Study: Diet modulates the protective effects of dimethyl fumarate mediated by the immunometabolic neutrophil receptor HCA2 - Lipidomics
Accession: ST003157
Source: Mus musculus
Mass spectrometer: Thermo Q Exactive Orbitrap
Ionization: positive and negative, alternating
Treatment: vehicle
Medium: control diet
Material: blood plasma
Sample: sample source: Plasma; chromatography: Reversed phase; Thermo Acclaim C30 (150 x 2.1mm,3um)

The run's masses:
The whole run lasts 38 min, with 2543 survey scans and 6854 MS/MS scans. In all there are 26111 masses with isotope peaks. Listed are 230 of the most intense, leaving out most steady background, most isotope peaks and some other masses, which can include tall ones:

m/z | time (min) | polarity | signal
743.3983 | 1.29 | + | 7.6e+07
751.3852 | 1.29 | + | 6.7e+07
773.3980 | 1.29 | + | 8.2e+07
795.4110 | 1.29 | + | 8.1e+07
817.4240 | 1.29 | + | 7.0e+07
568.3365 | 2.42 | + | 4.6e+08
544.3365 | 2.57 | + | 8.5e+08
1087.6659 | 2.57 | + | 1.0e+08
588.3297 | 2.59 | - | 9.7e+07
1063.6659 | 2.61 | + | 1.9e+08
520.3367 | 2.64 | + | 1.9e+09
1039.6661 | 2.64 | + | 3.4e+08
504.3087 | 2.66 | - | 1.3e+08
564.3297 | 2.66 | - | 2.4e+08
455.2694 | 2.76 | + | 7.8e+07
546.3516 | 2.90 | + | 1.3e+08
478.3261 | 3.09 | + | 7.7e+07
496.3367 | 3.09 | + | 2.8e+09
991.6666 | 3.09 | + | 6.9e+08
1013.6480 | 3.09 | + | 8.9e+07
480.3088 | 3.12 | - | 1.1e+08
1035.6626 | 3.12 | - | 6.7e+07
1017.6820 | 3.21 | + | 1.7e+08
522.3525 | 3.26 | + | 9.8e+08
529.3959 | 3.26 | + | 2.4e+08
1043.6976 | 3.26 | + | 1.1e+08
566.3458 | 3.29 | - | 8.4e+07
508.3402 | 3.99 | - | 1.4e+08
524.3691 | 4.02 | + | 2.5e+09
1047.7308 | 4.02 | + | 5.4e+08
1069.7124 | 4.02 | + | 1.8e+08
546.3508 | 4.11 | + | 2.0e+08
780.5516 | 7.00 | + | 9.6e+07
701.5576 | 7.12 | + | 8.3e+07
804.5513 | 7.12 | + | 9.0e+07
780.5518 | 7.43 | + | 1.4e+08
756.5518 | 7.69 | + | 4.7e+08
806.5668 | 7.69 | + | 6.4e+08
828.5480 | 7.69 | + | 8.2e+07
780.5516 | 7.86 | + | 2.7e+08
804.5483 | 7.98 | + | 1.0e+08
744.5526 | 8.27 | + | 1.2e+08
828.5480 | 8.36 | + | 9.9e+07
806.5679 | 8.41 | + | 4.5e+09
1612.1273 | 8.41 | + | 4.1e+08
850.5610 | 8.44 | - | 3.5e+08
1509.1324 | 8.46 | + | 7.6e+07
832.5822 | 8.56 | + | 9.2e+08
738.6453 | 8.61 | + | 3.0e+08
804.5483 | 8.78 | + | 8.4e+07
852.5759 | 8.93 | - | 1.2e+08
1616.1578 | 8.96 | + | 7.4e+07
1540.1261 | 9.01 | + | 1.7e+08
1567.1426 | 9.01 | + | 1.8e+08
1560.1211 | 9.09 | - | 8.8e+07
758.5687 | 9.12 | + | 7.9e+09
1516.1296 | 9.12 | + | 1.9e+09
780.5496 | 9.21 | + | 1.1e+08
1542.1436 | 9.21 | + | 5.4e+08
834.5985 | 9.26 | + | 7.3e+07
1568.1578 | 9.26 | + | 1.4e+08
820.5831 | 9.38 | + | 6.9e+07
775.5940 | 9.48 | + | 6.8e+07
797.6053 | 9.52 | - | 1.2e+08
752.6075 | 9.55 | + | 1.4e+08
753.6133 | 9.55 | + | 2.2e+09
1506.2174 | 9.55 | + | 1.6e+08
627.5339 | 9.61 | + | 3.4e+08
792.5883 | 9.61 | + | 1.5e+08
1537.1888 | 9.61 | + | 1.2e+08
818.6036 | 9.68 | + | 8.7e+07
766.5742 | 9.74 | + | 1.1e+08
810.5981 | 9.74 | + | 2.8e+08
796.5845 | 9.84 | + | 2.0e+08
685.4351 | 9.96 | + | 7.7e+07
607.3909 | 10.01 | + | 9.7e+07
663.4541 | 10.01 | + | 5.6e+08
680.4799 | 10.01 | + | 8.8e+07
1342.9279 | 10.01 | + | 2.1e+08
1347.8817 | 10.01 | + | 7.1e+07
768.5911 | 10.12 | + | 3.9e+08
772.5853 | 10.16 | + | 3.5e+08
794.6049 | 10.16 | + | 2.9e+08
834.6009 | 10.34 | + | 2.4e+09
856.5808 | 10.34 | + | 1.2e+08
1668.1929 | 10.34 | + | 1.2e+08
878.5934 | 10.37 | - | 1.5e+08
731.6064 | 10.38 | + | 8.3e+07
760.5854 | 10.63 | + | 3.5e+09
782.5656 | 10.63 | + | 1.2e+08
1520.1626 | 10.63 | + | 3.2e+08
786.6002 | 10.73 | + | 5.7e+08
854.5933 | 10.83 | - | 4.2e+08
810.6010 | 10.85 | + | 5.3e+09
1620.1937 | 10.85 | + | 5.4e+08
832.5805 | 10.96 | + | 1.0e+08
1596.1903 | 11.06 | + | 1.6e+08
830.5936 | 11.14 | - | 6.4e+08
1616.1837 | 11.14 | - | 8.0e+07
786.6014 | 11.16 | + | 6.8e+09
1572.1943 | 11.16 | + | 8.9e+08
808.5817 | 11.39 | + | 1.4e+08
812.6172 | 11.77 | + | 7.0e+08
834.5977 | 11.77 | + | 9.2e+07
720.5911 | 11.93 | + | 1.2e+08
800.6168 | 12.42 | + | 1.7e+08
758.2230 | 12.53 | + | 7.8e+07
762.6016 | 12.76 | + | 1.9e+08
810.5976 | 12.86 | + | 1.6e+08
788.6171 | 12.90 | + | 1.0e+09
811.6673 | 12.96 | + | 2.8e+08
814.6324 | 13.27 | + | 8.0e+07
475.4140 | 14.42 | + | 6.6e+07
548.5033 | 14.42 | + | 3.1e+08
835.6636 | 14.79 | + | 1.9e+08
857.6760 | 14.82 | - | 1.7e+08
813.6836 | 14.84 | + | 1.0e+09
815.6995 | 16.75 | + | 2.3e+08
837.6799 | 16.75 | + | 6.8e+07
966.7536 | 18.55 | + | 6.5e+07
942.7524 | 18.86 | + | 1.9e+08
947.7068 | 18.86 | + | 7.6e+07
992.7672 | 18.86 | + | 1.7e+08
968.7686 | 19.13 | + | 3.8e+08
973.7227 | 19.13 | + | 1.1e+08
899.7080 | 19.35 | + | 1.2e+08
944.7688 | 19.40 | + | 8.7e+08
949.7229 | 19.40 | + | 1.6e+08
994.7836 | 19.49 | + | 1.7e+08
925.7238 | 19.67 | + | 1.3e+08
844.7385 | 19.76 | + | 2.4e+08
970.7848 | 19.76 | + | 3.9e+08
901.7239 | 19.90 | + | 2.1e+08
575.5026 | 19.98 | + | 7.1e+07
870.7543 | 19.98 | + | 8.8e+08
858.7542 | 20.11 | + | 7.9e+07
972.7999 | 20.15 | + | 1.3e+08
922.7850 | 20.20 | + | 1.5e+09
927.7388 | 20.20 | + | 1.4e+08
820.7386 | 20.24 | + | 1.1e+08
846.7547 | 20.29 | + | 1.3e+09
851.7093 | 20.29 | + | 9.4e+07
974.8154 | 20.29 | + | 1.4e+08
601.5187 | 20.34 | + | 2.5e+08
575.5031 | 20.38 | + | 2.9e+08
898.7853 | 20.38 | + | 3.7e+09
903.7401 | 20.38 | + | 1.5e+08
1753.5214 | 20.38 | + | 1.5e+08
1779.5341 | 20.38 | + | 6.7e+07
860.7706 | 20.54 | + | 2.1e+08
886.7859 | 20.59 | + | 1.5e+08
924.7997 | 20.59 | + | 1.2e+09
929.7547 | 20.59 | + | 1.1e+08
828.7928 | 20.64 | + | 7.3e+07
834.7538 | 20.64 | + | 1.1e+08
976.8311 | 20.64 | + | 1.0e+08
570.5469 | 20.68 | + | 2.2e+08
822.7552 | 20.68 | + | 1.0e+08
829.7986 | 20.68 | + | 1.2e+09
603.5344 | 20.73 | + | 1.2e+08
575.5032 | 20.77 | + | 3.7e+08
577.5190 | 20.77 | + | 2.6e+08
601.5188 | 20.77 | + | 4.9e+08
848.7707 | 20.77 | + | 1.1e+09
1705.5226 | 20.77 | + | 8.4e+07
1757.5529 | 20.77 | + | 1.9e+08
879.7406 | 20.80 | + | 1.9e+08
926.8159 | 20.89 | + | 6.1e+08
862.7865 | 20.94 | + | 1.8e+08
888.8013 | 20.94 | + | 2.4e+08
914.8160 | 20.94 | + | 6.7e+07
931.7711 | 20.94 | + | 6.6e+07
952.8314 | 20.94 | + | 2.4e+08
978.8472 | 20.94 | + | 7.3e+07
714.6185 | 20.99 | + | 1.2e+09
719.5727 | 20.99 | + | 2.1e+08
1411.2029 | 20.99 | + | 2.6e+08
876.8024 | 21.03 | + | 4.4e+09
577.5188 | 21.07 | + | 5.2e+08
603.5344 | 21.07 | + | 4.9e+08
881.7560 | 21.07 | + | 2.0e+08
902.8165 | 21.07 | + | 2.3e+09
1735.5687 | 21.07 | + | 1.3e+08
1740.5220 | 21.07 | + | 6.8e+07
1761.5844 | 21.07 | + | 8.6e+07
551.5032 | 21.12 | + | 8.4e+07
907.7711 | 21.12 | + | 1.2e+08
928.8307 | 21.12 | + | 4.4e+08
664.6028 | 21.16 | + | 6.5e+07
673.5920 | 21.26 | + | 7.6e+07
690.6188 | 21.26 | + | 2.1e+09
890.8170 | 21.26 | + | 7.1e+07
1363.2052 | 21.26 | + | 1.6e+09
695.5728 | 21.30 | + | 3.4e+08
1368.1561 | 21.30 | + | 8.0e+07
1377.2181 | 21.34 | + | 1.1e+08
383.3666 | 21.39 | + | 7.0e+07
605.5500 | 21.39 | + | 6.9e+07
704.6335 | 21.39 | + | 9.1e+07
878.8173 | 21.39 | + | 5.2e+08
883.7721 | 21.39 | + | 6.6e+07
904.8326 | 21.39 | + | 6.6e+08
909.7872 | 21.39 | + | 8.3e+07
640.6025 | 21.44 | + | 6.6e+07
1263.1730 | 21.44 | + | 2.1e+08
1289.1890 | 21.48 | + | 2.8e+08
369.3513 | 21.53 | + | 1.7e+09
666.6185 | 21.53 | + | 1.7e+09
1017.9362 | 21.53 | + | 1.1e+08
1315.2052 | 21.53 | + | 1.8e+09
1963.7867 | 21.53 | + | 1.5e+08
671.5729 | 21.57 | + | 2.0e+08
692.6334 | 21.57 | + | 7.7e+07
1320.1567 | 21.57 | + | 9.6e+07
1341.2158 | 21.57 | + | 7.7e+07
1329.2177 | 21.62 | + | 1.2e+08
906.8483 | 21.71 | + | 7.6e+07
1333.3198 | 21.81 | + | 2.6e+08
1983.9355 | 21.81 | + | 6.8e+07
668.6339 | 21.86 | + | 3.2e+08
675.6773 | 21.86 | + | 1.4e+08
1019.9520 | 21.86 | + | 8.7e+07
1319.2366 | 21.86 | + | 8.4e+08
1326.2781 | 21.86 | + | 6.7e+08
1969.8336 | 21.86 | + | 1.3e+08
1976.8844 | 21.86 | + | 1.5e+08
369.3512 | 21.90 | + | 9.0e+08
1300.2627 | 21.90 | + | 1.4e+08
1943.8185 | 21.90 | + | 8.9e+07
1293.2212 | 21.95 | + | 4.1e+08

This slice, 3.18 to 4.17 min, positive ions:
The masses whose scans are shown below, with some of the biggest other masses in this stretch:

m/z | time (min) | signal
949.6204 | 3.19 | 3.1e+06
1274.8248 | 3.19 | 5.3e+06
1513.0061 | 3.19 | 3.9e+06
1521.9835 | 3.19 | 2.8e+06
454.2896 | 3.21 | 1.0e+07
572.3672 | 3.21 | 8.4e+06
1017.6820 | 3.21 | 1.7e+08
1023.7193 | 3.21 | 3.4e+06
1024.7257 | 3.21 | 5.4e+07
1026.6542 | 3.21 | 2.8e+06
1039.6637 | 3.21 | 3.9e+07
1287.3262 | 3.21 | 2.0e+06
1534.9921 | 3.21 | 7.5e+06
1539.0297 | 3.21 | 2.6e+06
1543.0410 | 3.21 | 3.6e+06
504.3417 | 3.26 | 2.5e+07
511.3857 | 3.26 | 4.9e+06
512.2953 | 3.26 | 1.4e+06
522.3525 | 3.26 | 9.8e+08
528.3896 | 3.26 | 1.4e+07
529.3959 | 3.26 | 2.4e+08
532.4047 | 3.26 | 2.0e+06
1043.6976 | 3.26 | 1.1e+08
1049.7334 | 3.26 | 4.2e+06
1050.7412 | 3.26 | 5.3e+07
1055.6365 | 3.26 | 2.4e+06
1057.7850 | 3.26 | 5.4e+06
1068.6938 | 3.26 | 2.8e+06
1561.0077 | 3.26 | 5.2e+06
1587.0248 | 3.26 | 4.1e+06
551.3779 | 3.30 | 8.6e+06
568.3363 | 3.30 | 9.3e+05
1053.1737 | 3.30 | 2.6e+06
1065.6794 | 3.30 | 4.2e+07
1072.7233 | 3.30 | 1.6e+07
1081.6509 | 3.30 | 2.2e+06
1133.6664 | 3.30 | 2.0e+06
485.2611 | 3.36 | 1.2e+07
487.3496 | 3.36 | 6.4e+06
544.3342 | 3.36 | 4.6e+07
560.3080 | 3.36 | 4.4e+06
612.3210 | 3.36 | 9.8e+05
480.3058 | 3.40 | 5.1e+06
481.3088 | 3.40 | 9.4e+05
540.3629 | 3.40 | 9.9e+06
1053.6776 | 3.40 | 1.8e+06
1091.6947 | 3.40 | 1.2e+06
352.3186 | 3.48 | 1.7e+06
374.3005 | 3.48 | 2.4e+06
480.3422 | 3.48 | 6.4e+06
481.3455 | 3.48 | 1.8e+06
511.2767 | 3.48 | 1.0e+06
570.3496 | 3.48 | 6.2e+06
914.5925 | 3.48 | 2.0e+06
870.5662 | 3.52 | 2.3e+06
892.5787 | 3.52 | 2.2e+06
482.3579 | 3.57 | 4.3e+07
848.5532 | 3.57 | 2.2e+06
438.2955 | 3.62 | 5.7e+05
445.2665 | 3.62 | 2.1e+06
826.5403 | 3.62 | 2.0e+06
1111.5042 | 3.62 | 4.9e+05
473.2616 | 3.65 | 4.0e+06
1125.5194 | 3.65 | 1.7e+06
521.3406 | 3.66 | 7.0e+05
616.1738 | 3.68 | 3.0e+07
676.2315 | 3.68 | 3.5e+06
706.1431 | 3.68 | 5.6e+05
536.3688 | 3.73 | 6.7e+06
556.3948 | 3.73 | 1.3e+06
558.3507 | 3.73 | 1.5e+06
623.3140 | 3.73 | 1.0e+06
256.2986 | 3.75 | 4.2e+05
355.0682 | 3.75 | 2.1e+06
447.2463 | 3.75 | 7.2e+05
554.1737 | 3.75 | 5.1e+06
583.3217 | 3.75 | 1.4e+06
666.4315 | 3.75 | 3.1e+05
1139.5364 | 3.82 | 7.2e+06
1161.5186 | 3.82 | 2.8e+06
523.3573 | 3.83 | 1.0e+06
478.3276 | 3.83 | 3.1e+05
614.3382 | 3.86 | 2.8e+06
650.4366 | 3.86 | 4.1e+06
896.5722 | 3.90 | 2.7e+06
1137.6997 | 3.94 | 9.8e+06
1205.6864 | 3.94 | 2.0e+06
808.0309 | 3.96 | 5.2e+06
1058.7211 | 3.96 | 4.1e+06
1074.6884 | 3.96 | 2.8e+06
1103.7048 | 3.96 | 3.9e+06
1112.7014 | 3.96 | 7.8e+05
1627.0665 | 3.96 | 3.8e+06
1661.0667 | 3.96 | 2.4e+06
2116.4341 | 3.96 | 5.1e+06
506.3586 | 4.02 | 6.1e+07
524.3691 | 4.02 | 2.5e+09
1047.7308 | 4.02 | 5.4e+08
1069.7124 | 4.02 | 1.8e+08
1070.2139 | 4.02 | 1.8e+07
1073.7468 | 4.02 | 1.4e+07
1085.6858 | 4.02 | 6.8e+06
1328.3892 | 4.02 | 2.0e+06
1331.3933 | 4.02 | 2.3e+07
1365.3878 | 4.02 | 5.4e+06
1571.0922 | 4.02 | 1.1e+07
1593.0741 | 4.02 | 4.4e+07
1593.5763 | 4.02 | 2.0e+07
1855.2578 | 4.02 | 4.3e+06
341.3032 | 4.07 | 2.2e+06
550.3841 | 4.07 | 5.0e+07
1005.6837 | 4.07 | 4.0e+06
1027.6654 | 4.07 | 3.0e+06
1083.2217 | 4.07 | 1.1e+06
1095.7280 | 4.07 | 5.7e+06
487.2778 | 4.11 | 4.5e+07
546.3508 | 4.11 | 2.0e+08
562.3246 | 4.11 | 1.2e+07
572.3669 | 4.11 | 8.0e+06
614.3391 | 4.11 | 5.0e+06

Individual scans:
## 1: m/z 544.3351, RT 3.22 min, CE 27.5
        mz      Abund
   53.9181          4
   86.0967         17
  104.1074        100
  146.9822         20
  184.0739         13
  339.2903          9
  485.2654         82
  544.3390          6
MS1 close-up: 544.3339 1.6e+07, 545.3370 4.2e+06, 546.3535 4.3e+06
Lipid LPC 18:1 (C26H52NO7P, [M+Na]+), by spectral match.
Assigned peaks:
  86.0967 C5H12N+
  104.1074 C5H14NO+
  146.9822 C2H5NaO4P+
  544.3390 C26H52NNaO7P+ (precursor)

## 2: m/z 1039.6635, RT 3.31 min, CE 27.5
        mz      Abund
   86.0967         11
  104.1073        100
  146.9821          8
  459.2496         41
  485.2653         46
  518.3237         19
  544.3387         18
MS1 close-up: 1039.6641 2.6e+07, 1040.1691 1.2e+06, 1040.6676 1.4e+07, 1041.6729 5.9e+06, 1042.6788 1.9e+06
Fragments with one fitting formula: 104.1073 C5H14NO+, 86.0967 C5H12N+.

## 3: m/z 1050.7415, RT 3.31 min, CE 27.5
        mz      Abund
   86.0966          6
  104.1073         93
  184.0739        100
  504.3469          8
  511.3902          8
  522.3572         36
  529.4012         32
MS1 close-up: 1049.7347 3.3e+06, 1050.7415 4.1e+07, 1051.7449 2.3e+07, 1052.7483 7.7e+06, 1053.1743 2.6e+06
Fragments with one fitting formula: 104.1073 C5H14NO+, 86.0966 C5H12N+.

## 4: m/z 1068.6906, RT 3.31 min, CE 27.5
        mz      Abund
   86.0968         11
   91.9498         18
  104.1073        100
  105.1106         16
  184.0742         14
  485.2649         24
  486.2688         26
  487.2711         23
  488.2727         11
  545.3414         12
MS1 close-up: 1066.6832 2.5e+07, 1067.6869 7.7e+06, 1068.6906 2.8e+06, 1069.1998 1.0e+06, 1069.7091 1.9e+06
Fragments with one fitting formula: 104.1073 C5H14NO+, 86.0968 C5H12N+.

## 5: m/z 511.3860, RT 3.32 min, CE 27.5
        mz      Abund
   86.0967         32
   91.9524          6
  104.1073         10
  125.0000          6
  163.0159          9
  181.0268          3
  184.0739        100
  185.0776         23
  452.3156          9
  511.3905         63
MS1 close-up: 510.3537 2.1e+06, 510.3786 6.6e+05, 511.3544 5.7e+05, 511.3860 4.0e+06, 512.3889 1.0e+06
Ion formula probably C25H56N2O6P+. A better scan would help confirm this.
Assigned peaks:
  86.0967 C5H12N+
  104.1073 C5H14NO+
  125.0000 C2H6O4P+
  163.0159 C5H8O4P+
  184.0739 C5H15NO4P+
  452.3156 C22H47NO6P+
  511.3905 C25H56N2O6P+ (precursor)

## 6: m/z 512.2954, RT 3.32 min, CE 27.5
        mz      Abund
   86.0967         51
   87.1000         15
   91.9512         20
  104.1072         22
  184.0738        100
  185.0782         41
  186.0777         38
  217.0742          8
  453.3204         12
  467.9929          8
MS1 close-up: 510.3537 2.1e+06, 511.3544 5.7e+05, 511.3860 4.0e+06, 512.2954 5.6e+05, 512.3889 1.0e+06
Fragments with one fitting formula: 104.1072 C5H14NO+, 86.0967 C5H12N+. The spectrum may be mixed.

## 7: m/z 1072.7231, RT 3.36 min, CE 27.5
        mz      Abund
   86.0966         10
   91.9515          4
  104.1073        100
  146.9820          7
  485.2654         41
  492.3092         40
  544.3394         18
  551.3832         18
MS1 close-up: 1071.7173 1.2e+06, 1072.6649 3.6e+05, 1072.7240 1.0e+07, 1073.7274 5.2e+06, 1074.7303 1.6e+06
Fragments with one fitting formula: 104.1073 C5H14NO+, 86.0966 C5H12N+.

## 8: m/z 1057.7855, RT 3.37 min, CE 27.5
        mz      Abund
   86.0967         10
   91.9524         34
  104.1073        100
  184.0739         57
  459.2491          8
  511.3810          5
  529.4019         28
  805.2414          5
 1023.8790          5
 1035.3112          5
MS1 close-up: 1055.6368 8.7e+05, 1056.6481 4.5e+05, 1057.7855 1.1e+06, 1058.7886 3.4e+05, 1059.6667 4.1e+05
Fragments with one fitting formula: 104.1073 C5H14NO+, 86.0967 C5H12N+.

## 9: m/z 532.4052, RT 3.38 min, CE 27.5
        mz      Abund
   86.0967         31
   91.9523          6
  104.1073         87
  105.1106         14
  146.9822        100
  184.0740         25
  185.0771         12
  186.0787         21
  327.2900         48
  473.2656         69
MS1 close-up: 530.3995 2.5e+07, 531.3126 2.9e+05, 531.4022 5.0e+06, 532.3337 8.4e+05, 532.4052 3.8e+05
Fragments with one fitting formula: 104.1073 C5H14NO+, 86.0967 C5H12N+. The spectrum may be mixed.

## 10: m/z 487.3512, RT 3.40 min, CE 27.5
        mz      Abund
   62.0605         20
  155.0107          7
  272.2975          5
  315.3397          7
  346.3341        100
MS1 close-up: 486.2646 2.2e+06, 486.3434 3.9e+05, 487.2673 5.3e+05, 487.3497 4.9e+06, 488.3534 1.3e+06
Precursor loses C2H8NO4P to 346.3341. Fragments with one fitting formula: 62.0605 C2H8NO+. Tentative formulas, best first: C29H47N2O4+ 0.17.

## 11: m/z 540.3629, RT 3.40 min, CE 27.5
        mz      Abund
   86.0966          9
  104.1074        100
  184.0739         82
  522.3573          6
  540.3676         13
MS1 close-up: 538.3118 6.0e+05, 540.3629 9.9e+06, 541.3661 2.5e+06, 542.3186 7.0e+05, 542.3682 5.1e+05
Ion C26H55NO8P+, likely [M+H]+ of C26H54NO8P; structure open.
Assigned peaks:
  86.0966 C5H12N+
  104.1074 C5H14NO+
  184.0739 C5H15NO4P+
  522.3573 C26H53NO7P+
  540.3676 C26H55NO8P+ (precursor)

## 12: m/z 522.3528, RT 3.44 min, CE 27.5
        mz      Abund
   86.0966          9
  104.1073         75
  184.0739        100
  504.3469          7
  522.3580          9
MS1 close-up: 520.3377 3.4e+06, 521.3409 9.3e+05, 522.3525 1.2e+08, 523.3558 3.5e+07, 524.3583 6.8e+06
Level 3: LPC 18:1 | C26H52NO7P | [M+H]+.
Assigned peaks:
  86.0966 C5H12N+
  104.1073 C5H14NO+
  184.0739 C5H15NO4P+
  504.3469 C26H51NO6P+
  522.3580 C26H53NO7P+ (precursor)

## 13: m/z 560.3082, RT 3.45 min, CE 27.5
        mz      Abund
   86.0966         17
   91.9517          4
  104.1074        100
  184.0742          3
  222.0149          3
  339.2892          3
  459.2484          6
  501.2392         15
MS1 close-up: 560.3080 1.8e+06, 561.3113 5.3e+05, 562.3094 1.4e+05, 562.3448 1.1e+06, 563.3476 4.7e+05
This mass peaks at the same time as that of scan 1, and together they fit one molecule, C26H52NO7P, as [M+Na]+ there and [M+K]+ here. Likely the lipid LPC 18:1 (C26H52NO7P, [M+K]+).
Assigned peaks:
  86.0966 C5H12N+
  104.1074 C5H14NO+
  501.2392 C23H43KO7P+

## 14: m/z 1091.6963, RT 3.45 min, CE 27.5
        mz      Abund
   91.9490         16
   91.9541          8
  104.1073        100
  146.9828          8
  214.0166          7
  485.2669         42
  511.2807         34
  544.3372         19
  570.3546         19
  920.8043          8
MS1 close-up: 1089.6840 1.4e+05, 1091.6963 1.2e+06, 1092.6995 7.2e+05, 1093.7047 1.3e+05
Fragments with one fitting formula: 104.1073 C5H14NO+.

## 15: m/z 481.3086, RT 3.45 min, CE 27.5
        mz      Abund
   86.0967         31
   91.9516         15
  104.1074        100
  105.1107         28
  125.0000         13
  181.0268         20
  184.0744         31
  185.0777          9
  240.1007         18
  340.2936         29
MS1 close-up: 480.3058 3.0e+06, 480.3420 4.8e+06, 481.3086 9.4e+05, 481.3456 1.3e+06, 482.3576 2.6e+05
Ion formula probably C23H47NO7P+. What was isolated is the M+1 isotope of that ion. The spectrum may be mixed.

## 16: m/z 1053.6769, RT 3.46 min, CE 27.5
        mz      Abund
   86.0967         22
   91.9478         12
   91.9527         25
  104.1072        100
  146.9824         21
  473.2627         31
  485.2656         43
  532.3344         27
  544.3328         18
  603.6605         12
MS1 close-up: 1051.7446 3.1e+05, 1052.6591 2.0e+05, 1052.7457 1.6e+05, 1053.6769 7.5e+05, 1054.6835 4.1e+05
Fragments with one fitting formula: 104.1072 C5H14NO+, 86.0967 C5H12N+.

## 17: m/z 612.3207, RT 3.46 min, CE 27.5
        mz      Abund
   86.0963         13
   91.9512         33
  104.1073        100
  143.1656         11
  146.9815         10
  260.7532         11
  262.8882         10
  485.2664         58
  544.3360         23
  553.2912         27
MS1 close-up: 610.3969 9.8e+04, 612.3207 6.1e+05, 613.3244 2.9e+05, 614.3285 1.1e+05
Fragments with one fitting formula: 104.1073 C5H14NO+, 86.0963 C5H12N+.

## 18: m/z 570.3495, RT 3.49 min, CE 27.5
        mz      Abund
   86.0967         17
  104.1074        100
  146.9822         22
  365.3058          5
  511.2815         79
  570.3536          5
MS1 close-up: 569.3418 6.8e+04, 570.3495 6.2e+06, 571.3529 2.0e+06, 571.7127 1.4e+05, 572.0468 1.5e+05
Tentatively the lipid LPC 20:2 (C28H54NO7P, [M+Na]+).
Assigned peaks:
  86.0967 C5H12N+
  104.1074 C5H14NO+
  146.9822 C2H5NaO4P+
  511.2815 C25H45NaO7P+
  570.3536 C28H54NNaO7P+ (precursor)

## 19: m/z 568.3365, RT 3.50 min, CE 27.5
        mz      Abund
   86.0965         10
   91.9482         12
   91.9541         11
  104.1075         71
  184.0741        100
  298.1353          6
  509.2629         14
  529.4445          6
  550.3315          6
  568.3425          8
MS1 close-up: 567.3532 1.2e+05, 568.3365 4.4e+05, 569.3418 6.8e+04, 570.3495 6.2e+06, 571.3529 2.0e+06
Ion C30H51NO7P+, likely [M+H]+ of C30H50NO7P; structure open.
Assigned peaks:
  86.0965 C5H12N+
  104.1075 C5H14NO+
  184.0741 C5H15NO4P+
  550.3315 C30H49NO6P+
  568.3425 C30H51NO7P+ (precursor)

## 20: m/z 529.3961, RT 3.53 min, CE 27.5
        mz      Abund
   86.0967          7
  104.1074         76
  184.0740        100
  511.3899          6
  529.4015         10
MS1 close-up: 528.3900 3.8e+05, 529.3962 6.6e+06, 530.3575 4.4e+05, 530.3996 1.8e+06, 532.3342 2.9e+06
Fragments with one fitting formula: 104.1074 C5H14NO+, 86.0967 C5H12N+. Tentative formulas, best first: C25H58N2O7P+ 0.26.

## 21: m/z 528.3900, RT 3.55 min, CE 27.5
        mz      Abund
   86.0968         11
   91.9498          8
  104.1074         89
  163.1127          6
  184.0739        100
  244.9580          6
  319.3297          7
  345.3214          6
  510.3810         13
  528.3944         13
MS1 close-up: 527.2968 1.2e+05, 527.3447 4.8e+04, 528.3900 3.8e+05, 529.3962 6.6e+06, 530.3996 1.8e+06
Precursor loses H2O to 510.3810. Fragments with one fitting formula: 104.1074 C5H14NO+, 86.0968 C5H12N+.

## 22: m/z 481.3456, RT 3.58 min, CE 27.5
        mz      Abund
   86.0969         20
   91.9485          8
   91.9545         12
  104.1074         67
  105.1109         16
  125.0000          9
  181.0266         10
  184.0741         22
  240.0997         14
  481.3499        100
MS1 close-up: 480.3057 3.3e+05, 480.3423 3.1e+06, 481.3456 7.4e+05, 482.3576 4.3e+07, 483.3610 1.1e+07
Tentatively the lipid LPC O-16:1 (C24H50NO6P, [M+H]+). What was isolated is the M+1 isotope of that ion.

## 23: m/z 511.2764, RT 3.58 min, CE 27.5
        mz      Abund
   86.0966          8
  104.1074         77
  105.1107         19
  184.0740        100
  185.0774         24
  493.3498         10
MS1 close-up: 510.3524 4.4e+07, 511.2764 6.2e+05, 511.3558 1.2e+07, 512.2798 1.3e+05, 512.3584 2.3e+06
Fragments with one fitting formula: 104.1074 C5H14NO+, 86.0966 C5H12N+. The spectrum may be mixed.

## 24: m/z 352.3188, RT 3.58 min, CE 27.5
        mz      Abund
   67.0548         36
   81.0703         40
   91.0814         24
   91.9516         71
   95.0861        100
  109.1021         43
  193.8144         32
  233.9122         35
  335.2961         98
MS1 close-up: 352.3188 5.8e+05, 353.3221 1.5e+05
Fragments with one fitting formula: 109.1021 C8H13+, 95.0861 C7H11+, 81.0703 C6H9+, 67.0548 C5H7+.

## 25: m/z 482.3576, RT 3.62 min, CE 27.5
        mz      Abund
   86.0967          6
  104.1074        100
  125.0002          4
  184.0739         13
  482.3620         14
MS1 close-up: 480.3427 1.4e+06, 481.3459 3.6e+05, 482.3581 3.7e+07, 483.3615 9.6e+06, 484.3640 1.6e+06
Tentatively the lipid LPC O-16:0 (C24H52NO6P, [M+H]+). Another ion of the same compound would help confirm this.
Assigned peaks:
  86.0967 C5H12N+
  104.1074 C5H14NO+
  184.0739 C5H15NO4P+
  482.3620 C24H53NO6P+ (precursor)

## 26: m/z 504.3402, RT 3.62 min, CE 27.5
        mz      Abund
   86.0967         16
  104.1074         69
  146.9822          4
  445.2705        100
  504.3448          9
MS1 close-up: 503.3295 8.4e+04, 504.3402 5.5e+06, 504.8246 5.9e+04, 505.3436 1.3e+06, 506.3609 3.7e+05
Appears at about the same time as scan 12, and together they fit one molecule, C26H52NO7P, as [M+H]+ there and [M+H-H2O]+ here. From this scan alone: Tentatively the lipid LPC O-16:0 (C24H52NO6P, [M+Na]+).
Assigned peaks:
  86.0967 C5H12N+
  104.1074 C5H14NO+
  445.2705 C21H43NaO6P+
  504.3448 C24H52NNaO6P+ (precursor)

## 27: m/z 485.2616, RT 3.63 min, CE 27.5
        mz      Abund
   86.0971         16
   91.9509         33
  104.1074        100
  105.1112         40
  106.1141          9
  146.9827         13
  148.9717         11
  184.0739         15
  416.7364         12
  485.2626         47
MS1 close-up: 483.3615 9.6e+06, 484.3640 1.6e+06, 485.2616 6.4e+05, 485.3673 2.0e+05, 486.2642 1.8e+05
Fragments with one fitting formula: 104.1074 C5H14NO+, 86.0971 C5H12N+.

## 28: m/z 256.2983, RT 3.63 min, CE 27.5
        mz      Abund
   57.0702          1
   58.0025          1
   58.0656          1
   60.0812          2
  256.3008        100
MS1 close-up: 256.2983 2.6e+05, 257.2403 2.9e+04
Likely Trimethyltetradecylammonium, CCCCCCCCCCCCCC[N+](C)(C)C or a close isomer (C17H38N, [M]+).
Assigned peaks:
  57.0702 C4H9+
  58.0656 C3H8N+
  60.0812 C3H10N+
  256.3008 C17H38N+ (precursor)
Structure candidates for C17H38N [M]+, most likely first:
  Trimethyltetradecylammonium, CCCCCCCCCCCCCC[N+](C)(C)C (0.46)
  not listed (0.54)

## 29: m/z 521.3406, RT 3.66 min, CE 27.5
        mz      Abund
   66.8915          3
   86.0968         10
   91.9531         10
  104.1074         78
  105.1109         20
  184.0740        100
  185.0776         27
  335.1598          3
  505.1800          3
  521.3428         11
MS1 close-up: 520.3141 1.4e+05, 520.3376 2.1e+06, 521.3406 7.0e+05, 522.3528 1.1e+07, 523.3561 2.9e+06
Fragments with one fitting formula: 104.1074 C5H14NO+, 86.0968 C5H12N+.

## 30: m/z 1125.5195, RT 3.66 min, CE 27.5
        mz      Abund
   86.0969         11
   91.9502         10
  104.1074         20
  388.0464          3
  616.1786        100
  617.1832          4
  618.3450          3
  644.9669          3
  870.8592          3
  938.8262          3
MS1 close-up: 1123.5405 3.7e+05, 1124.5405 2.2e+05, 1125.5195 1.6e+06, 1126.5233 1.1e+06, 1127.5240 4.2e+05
Fragments with one fitting formula: 104.1074 C5H14NO+, 86.0969 C5H12N+.

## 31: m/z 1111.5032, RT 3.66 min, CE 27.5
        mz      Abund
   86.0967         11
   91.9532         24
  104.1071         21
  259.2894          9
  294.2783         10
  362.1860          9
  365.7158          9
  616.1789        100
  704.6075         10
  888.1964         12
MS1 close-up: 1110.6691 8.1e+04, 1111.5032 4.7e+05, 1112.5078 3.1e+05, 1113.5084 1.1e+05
Fragments with one fitting formula: 104.1071 C5H14NO+, 86.0967 C5H12N+.

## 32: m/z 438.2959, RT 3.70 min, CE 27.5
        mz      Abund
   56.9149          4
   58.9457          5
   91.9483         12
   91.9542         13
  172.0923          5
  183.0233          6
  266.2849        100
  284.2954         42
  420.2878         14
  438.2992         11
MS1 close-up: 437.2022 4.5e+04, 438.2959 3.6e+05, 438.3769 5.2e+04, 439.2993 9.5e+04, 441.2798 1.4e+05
Likely the lipid LPE O-16:1 (C21H44NO6P, [M+H]+).
Assigned peaks:
  266.2849 C18H36N+
  284.2954 C18H38NO+
  420.2878 C21H43NO5P+
  438.2992 C21H45NO6P+ (precursor)

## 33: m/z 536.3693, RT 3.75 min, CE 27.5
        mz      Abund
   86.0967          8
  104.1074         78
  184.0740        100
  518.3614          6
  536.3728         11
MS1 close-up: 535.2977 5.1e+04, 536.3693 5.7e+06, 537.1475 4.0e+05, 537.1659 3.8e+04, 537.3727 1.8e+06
[M+H]+ of LPC 19:1, C27H54NO7P (rule-based lipid annotation). The chain is known only by its carbons and double bonds.
Assigned peaks:
  86.0967 C5H12N+
  104.1074 C5H14NO+
  184.0740 C5H15NO4P+
  518.3614 C27H53NO6P+
  536.3728 C27H55NO7P+ (precursor)

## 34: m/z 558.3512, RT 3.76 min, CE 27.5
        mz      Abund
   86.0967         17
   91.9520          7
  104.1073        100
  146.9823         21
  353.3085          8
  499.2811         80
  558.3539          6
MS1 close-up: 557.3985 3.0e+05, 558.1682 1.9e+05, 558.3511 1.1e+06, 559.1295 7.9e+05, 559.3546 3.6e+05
Comes out with scan 33, and the two masses fit one molecule, C27H54NO7P, as [M+H]+ there and [M+Na]+ here. Tentatively the lipid LPC 19:1 (C27H54NO7P, [M+Na]+).
Assigned peaks:
  86.0967 C5H12N+
  104.1073 C5H14NO+
  146.9823 C2H5NaO4P+
  499.2811 C24H45NaO7P+
  558.3539 C27H54NNaO7P+ (precursor)

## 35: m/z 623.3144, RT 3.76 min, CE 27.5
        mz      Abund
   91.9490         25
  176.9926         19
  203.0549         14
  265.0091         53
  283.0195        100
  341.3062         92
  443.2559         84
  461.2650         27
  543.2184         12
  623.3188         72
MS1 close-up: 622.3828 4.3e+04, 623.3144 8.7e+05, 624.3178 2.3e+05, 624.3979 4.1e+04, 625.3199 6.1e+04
Tentatively the lipid LPI 18:0 (C27H53O12P, [M+Na]+). A better scan would help confirm this.
Assigned peaks:
  176.9926 C3H7NaO5P+
  203.0549 C8H11O6+
  265.0091 C6H11NaO8P+
  283.0195 C6H13NaO9P+
  341.3062 C21H41O3+
  443.2559 C21H41NaO6P+
  461.2650 C21H43NaO7P+
  623.3188 C27H53NaO12P+ (precursor)

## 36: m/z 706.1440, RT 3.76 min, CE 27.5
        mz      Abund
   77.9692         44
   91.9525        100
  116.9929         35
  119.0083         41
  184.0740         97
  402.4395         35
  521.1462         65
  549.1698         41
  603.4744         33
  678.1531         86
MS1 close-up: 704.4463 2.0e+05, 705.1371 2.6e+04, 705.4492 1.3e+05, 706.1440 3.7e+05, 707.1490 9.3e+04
Precursor loses CO to 678.1531.

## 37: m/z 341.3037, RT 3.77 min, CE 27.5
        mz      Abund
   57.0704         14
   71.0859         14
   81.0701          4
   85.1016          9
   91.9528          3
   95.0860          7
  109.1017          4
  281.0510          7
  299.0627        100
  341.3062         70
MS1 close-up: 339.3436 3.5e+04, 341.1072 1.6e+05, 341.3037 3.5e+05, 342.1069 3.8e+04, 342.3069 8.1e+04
Composition C21H41O3+; not identified further. Some main peaks are unassigned, so the spectrum may be mixed.

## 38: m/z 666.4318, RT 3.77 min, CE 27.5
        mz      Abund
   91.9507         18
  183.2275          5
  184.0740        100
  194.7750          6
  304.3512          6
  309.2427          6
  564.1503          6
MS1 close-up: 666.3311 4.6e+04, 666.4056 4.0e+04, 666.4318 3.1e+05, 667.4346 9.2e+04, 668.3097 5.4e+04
Tentatively the lipid PC 25:1;O2 (C33H64NO10P, [M+H]+).
Assigned peaks:
  184.0740 C5H15NO4P+
  309.2427 C19H33O3+

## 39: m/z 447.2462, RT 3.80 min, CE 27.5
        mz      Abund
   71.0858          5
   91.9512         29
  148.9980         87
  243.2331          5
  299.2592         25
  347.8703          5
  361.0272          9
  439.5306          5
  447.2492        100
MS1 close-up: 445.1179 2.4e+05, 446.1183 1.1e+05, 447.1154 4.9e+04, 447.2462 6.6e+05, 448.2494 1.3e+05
Ion formula probably C20H41NaO7P+.
Assigned peaks:
  71.0858 C5H11+
  148.9980 C2H7NaO4P+
  243.2331 C15H31O2+
  299.2592 C18H35O3+
  447.2492 C20H41NaO7P+ (precursor)
Structure candidates for C20H41O7P [M+Na]+, most likely first:
  CCC(C)CCCCCCCCCCC(=O)OCC(O)COP(=O)(OC)OC (0.10)
  COP(=O)(OC)OCC(O)COC(=O)CCCCCCCCCCCC(C)C (0.05)
  not listed (0.85)

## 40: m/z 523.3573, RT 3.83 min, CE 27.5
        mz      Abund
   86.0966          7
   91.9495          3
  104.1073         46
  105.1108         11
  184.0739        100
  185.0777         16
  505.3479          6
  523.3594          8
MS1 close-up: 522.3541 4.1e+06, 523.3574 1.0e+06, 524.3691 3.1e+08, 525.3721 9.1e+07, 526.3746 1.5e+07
Composition C26H53NO7P+; not identified further. What was isolated is the M+1 isotope of that ion.

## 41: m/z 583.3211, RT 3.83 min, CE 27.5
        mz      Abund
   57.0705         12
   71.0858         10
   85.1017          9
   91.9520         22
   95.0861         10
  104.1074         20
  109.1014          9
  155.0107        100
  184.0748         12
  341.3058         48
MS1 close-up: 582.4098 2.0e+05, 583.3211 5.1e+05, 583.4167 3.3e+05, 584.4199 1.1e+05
Ion formula probably C27H52O11P+.
Assigned peaks:
  57.0705 C4H9+
  71.0858 C5H11+
  85.1017 C6H13+
  95.0861 C7H11+
  109.1014 C8H13+
  155.0107 C3H8O5P+
  341.3058 C21H41O3+

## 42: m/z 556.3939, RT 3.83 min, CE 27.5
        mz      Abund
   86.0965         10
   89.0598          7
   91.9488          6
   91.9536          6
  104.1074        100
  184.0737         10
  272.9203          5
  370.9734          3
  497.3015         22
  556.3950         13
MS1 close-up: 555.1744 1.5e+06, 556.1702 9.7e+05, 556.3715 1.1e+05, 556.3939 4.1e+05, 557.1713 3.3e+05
Fragments with one fitting formula: 104.1074 C5H14NO+, 89.0598 C4H9O2+, 86.0965 C5H12N+. The spectrum may be mixed.

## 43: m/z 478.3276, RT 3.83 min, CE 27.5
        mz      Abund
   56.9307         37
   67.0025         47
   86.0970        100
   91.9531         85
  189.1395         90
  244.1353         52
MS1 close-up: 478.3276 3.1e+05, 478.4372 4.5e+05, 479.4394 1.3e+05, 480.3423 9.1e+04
Tentatively the lipid LPC 16:0 (C24H50NO7P, [M+H-H2O]+). A better scan would help confirm this. The spectrum may be mixed.
Assigned peaks:
  86.0970 C5H12N+
  244.1353 C15H18NO2+

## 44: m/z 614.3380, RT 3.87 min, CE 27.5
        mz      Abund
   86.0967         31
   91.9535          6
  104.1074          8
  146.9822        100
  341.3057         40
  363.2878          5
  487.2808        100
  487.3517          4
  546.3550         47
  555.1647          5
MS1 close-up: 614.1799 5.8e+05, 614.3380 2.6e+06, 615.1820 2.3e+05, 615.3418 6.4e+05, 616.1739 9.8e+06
Fragments with one fitting formula: 104.1074 C5H14NO+, 86.0967 C5H12N+.

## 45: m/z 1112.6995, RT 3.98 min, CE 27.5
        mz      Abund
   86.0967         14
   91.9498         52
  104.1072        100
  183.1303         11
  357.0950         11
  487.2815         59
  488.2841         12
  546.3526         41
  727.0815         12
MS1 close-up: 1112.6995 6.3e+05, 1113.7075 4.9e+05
Fragments with one fitting formula: 104.1072 C5H14NO+, 86.0967 C5H12N+.

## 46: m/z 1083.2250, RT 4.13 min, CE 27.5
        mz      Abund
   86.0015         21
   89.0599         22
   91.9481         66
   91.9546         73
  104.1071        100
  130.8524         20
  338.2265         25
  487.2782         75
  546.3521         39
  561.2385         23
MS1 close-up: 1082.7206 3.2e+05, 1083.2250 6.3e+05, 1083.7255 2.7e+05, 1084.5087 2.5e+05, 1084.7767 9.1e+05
Fragments with one fitting formula: 104.1071 C5H14NO+, 89.0599 C4H9O2+.

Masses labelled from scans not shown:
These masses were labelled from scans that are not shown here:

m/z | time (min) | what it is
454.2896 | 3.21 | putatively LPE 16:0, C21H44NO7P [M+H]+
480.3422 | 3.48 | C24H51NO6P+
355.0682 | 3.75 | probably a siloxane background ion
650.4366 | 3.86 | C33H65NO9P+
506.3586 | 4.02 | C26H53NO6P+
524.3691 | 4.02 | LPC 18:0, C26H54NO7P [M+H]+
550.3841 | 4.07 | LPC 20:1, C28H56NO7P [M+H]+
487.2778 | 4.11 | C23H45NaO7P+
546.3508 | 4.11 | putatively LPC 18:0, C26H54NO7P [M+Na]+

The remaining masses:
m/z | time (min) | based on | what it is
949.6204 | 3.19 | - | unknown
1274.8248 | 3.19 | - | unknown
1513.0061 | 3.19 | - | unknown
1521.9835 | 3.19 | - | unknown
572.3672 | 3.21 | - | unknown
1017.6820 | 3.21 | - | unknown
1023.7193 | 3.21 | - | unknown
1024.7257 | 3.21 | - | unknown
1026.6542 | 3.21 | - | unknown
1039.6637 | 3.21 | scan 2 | unknown
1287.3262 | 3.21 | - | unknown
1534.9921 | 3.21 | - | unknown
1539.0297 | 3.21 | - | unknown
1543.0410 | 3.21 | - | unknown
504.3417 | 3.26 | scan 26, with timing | tentatively LPC O-16:0, C24H52NO6P [M+Na]+, though it may just be [M+H-H2O]+ of the molecule that gives 522.3525 (LPC 18:1)
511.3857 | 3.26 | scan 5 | tentatively C25H56N2O6P+
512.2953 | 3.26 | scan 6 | unknown
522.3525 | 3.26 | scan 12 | LPC 18:1, C26H52NO7P [M+H]+
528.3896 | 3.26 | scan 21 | unknown
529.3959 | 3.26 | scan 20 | unknown
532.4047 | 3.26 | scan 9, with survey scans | probably an isotope peak of 529.3959
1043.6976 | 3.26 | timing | probably [2M+H]+ of the molecule that gives 522.3525 (LPC 18:1)
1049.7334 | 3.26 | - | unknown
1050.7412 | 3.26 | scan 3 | unknown
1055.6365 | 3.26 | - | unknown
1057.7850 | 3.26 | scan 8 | unknown
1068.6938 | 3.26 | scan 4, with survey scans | probably an isotope peak of 1065.6794
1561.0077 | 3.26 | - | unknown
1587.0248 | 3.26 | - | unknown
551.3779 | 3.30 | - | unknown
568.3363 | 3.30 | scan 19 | probably C30H50NO7P [M+H]+
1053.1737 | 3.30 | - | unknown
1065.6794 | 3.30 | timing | probably [2M+Na]+ of the molecule that gives 522.3525 (LPC 18:1)
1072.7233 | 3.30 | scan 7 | unknown
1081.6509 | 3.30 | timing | probably [2M+K]+ of the molecule that gives 522.3525 (LPC 18:1)
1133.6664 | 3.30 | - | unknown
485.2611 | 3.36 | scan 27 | unknown
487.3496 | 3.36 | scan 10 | unknown
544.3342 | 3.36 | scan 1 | putatively LPC 18:1, C26H52NO7P [M+Na]+
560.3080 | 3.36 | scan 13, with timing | probably [M+K]+ of the molecule that gives 544.3342 (putatively LPC 18:1)
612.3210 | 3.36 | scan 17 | unknown
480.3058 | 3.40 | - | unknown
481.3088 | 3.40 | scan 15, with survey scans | probably an isotope peak of 480.3058
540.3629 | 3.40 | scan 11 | probably C26H54NO8P [M+H]+
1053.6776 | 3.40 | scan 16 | unknown
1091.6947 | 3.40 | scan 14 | unknown
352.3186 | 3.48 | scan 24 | unknown
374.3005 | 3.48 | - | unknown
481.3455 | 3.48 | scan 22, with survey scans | probably an isotope peak of 480.3422
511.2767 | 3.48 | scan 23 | unknown
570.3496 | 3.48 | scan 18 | tentatively LPC 20:2, C28H54NO7P [M+Na]+
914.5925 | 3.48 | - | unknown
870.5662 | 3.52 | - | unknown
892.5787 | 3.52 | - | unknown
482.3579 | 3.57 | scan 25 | tentatively LPC O-16:0, C24H52NO6P [M+H]+
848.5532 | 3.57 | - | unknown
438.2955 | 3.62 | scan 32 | likely LPE O-16:1, C21H44NO6P [M+H]+
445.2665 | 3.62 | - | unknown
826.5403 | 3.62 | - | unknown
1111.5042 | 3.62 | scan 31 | unknown
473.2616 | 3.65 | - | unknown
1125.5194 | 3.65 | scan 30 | unknown
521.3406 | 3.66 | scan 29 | unknown
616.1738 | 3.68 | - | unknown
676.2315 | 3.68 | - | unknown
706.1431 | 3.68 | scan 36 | unknown
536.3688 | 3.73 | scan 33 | LPC 19:1, C27H54NO7P [M+H]+
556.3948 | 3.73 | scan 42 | unknown
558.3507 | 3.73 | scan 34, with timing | probably [M+Na]+ of the molecule that gives 536.3688 (LPC 19:1)
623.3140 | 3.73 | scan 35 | tentatively LPI 18:0, C27H53O12P [M+Na]+
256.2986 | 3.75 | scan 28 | likely Trimethyltetradecylammonium or an isomer, C17H38N [M]+, usually a lab contaminant
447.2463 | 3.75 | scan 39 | tentatively C20H41NaO7P+
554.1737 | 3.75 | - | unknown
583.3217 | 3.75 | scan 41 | tentatively C27H52O11P+
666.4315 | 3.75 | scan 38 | tentatively PC 25:1;O2, C33H64NO10P [M+H]+
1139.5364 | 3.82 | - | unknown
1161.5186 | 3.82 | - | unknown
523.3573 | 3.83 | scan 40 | perhaps an isotope peak of C26H53NO7P+
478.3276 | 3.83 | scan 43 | tentatively LPC 16:0, C24H50NO7P [M+H-H2O]+ (the spectrum may be mixed)
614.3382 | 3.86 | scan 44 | unknown
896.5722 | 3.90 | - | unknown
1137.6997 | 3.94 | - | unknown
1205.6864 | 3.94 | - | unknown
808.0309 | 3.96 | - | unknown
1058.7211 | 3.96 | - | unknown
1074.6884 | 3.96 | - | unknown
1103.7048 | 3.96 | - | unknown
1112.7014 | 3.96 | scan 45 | unknown
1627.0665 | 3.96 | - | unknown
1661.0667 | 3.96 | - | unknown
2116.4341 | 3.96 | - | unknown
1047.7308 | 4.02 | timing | probably [2M+H]+ of the molecule that gives 524.3691 (LPC 18:0)
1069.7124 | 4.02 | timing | probably [2M+Na]+ of the molecule that gives 524.3691 (LPC 18:0)
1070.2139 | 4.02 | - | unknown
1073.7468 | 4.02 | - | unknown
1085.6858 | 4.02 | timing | probably [2M+K]+ of the molecule that gives 524.3691 (LPC 18:0)
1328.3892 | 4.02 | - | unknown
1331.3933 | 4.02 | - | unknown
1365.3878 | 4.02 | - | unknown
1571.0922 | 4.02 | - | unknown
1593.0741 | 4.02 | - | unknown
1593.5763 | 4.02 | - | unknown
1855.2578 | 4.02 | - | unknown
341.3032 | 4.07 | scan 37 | probably C21H41O3+ (the spectrum may be mixed)
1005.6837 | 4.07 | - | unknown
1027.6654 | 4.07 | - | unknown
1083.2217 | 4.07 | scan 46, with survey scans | probably an isotope peak of 1082.7190
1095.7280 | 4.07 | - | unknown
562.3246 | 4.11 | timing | probably [M+K]+ of the molecule that gives 546.3508 (putatively LPC 18:0)
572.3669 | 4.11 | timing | probably [M+Na]+ of the molecule that gives 550.3841 (LPC 20:1)
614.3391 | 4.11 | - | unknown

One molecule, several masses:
- At 3.26 min, 4 masses probably come from one molecule, LPC 18:1 (C26H52NO7P): 522.3525 [M+H]+, 1043.6976 [2M+H]+, 1065.6794 [2M+Na]+ and 1081.6509 [2M+K]+.
- At 3.36 min, 2 masses probably come from one molecule, putatively LPC 18:1 (C26H52NO7P): 544.3342 [M+Na]+ and 560.3080 [M+K]+.
- At 3.73 min, 2 masses probably come from one molecule, LPC 19:1 (C27H54NO7P): 536.3688 [M+H]+ and 558.3507 [M+Na]+.
- At 4.02 min, 4 masses probably come from one molecule, LPC 18:0 (C26H54NO7P): 524.3691 [M+H]+, 1047.7308 [2M+H]+, 1069.7124 [2M+Na]+ and 1085.6858 [2M+K]+.
- At 4.07 min, 2 masses probably come from one molecule, LPC 20:1 (C28H56NO7P): 550.3841 [M+H]+ and 572.3669 [M+Na]+.
- At 4.11 min, 2 masses probably come from one molecule, putatively LPC 18:0 (C26H54NO7P): 546.3508 [M+Na]+ and 562.3246 [M+K]+.